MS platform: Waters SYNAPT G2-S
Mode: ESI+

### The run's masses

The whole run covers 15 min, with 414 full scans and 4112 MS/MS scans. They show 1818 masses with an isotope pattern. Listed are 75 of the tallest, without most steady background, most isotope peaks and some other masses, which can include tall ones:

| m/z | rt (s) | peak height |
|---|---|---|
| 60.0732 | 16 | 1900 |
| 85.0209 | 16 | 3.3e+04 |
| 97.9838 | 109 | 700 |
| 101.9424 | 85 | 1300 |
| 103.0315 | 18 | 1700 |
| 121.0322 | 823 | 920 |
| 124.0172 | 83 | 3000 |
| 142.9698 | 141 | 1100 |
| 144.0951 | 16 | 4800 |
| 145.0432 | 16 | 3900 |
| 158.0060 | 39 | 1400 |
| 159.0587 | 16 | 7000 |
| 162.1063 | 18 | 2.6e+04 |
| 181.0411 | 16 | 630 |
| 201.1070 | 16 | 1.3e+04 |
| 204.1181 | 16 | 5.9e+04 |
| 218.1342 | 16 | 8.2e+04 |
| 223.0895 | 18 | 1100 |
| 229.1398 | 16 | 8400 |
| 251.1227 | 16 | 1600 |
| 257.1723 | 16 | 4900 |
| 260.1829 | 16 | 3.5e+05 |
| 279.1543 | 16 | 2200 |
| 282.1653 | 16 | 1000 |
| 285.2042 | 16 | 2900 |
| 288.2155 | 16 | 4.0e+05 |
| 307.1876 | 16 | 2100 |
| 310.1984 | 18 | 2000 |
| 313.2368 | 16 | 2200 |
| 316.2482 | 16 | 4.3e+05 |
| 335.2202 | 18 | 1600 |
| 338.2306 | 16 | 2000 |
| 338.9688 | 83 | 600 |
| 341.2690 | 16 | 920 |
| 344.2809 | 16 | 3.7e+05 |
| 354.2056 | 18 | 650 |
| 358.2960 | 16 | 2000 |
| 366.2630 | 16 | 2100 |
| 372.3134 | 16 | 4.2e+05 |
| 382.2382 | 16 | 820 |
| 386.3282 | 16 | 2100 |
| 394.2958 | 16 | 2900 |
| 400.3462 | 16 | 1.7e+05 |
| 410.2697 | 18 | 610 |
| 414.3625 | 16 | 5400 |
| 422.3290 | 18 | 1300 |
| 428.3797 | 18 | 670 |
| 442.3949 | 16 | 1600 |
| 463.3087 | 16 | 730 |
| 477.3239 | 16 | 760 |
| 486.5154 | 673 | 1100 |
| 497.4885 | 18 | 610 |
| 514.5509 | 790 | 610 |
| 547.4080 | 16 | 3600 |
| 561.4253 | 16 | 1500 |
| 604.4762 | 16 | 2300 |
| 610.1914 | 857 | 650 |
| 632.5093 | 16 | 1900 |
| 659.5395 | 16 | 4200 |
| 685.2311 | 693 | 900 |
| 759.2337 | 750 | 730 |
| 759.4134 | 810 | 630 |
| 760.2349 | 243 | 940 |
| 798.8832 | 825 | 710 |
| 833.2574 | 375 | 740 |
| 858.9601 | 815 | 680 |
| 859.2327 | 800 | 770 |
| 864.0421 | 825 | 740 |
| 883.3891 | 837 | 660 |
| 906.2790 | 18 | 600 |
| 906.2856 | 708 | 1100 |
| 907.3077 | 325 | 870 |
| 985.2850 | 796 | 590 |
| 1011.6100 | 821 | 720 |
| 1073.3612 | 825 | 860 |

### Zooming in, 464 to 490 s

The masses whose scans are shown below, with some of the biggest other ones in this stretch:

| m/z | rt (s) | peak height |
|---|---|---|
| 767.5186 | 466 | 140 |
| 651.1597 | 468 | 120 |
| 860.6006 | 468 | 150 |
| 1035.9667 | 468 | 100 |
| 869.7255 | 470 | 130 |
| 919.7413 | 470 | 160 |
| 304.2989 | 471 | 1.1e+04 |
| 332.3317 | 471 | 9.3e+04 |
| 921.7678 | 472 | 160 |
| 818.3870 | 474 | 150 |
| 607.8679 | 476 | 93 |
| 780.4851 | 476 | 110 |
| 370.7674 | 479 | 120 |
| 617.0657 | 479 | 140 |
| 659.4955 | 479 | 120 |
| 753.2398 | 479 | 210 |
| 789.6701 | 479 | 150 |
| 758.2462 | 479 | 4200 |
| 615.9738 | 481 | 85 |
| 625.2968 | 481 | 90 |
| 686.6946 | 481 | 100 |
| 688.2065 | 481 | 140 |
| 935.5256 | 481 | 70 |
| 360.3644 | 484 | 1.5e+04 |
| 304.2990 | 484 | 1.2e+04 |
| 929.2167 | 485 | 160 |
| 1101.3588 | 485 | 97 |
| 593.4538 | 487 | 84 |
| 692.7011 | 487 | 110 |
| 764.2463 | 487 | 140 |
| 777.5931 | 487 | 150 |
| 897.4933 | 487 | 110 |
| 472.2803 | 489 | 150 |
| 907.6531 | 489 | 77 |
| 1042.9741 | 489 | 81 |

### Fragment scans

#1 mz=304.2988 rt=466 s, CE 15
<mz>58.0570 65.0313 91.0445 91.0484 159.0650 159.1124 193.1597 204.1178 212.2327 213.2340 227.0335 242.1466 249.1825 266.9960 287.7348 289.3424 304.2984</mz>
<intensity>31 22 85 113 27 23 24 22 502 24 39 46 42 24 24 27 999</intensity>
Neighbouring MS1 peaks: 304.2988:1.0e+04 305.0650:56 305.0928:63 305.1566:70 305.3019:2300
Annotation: Composition C21H38N+; not identified further. A better scan would help confirm this.

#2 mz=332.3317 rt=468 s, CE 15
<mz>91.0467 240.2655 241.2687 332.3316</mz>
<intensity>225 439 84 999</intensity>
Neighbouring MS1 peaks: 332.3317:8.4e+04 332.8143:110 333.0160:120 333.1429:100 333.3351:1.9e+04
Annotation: Composition C23H42N+; not identified further. Class: Benzene and substituted derivatives. A better scan would help confirm this.
Annotated peaks: m/z 332.3316 C23H42N+ precursor | m/z 240.2655 C16H34N+ (C7H8 lost)

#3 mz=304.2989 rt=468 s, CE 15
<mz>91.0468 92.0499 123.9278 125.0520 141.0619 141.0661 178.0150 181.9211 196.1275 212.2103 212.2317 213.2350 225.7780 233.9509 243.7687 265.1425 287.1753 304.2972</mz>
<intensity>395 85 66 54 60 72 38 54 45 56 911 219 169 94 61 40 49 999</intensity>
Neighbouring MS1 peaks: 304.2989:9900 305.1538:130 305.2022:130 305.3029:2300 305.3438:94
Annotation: Composition C21H38N+; not identified further. A better scan would help confirm this. Some main peaks are unassigned, so the spectrum may be mixed.

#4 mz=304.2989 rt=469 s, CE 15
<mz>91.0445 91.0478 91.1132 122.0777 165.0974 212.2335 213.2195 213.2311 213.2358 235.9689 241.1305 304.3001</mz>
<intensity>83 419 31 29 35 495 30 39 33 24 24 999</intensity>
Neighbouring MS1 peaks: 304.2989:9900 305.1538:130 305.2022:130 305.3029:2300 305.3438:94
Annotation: Composition C21H38N+; not identified further. A better scan would help confirm this.

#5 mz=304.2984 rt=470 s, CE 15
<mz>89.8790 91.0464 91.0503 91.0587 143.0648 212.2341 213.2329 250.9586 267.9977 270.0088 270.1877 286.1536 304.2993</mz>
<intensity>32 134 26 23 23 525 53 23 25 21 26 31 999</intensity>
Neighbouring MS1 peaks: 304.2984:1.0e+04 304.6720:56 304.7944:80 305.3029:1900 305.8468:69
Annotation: Benzododecinium, CCCCCCCCCCCC[N+](C)(C)Cc1ccccc1 or a close isomer (C21H38N, [M]+). Class: Benzene and substituted derivatives. A better scan would help confirm this.
Annotated peaks: m/z 304.2993 C21H38N+ precursor | m/z 212.2341 C14H30N+ (C7H8 lost)

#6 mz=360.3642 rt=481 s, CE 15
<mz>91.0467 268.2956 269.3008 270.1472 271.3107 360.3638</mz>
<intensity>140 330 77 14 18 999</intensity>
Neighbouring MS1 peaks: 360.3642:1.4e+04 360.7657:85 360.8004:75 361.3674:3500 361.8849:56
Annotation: [M]+ of C25H46N; probably Cetalkonium, CCCCCCCCCCCCCCCC[N+](C)(C)Cc1ccccc1 or a near isomer. A better scan would help confirm this.
Annotated peaks: m/z 360.3638 C25H46N+ precursor | m/z 268.2956 C18H38N+ (C7H8 lost)

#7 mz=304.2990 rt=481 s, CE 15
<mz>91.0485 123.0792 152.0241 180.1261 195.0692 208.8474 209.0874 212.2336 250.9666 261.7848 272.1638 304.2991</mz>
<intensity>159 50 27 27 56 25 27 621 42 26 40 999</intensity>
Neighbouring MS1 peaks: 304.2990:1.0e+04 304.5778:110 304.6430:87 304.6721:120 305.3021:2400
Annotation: Best ion formula, uncertain: C21H38N+.

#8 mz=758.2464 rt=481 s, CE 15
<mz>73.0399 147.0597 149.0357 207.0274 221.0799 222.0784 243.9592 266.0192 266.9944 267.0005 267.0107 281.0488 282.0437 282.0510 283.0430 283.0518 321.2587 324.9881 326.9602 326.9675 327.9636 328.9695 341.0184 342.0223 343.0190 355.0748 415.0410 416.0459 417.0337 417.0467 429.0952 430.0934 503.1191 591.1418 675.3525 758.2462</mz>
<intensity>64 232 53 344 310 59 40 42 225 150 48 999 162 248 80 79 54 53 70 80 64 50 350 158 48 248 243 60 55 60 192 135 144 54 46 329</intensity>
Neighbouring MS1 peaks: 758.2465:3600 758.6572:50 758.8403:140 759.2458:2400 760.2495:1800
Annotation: Likely siloxane background ion.

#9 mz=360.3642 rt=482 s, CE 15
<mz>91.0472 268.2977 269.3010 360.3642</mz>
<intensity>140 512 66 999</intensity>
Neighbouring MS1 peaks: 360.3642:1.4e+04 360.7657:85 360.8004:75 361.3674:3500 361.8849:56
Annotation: [M]+ of C25H46N; a weak lead is Cetalkonium, CCCCCCCCCCCCCCCC[N+](C)(C)Cc1ccccc1 or something close to it.
Annotated peaks: m/z 360.3642 C25H46N+ precursor | m/z 268.2977 C18H38N+ (C7H8 lost)

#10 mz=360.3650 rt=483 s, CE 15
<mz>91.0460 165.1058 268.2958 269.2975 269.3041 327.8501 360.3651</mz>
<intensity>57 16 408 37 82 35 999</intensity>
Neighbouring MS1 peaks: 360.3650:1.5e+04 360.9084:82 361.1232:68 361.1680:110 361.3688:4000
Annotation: [M]+ of C25H46N; probably Cetalkonium, CCCCCCCCCCCCCCCC[N+](C)(C)Cc1ccccc1 or a near isomer. A better scan would help confirm this.
Annotated peaks: m/z 360.3651 C25H46N+ precursor | m/z 268.2958 C18H38N+ (C7H8 lost)

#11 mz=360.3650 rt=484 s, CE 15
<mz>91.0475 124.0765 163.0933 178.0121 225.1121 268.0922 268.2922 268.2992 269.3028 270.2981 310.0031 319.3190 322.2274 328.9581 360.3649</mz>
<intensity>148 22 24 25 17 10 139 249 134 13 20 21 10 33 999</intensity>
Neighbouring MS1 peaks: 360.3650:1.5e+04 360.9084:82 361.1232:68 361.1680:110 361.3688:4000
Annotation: Best ion formula, uncertain: C25H46N+. A better scan would help confirm this.

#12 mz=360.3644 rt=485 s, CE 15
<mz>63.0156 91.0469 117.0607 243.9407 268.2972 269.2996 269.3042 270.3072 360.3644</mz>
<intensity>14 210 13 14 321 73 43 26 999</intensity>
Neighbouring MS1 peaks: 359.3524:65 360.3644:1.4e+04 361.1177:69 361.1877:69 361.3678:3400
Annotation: [M]+ of C25H46N; a weak lead is Cetalkonium, CCCCCCCCCCCCCCCC[N+](C)(C)Cc1ccccc1 or something close to it.
Annotated peaks: m/z 360.3644 C25H46N+ precursor | m/z 268.2972 C18H38N+ (C7H8 lost)

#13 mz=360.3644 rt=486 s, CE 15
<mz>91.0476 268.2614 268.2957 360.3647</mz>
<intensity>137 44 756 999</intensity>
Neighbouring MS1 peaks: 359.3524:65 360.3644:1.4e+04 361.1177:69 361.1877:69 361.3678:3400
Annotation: [M]+ of C25H46N; a weak lead is Cetalkonium, CCCCCCCCCCCCCCCC[N+](C)(C)Cc1ccccc1 or something close to it.
Annotated peaks: m/z 360.3647 C25H46N+ precursor | m/z 268.2957 C18H38N+ (C7H8 lost)

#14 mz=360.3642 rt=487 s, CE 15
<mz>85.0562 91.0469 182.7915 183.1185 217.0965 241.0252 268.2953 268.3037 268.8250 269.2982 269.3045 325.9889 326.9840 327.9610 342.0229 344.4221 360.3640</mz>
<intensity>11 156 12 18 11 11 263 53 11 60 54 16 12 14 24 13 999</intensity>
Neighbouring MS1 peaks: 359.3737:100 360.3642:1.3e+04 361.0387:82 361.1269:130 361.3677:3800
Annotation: Composition C25H46N+; not identified further. A better scan would help confirm this.

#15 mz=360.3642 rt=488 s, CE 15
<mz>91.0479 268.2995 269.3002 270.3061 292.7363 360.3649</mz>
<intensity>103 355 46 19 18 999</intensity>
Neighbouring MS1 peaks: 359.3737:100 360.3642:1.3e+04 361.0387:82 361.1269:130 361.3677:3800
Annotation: [M]+ of C25H46N; probably Cetalkonium, CCCCCCCCCCCCCCCC[N+](C)(C)Cc1ccccc1 or a near isomer. Class: Benzene and substituted derivatives. A better scan would help confirm this.
Annotated peaks: m/z 360.3649 C25H46N+ precursor | m/z 268.2995 C18H38N+ (C7H8 lost)

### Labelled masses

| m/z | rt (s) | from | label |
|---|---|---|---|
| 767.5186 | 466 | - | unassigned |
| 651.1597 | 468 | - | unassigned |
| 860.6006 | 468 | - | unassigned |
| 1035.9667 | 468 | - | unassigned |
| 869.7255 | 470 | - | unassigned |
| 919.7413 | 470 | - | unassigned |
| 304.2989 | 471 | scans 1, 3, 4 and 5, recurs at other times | likely Benzododecinium or an isomer, C21H38N [M]+, usually a lab contaminant (perhaps background, or a peak's tail) |
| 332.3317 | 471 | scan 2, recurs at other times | probably C23H42N+ (perhaps background, or a peak's tail) |
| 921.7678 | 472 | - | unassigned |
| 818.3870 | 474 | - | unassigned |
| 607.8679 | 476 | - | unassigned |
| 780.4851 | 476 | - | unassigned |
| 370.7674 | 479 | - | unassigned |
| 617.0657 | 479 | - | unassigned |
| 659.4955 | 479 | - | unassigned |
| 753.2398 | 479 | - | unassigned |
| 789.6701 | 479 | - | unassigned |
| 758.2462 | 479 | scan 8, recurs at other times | probably a siloxane background ion (perhaps background, or a peak's tail) |
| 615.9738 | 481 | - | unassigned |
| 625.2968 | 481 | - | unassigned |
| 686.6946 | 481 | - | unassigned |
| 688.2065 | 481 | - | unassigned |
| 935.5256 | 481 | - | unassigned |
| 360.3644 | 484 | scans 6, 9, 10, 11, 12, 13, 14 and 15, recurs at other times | likely Cetalkonium or an isomer, C25H46N [M]+, usually a lab contaminant (perhaps background, or a peak's tail) |
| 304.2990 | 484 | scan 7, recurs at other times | tentatively C21H38N+ (perhaps background, or a peak's tail) |
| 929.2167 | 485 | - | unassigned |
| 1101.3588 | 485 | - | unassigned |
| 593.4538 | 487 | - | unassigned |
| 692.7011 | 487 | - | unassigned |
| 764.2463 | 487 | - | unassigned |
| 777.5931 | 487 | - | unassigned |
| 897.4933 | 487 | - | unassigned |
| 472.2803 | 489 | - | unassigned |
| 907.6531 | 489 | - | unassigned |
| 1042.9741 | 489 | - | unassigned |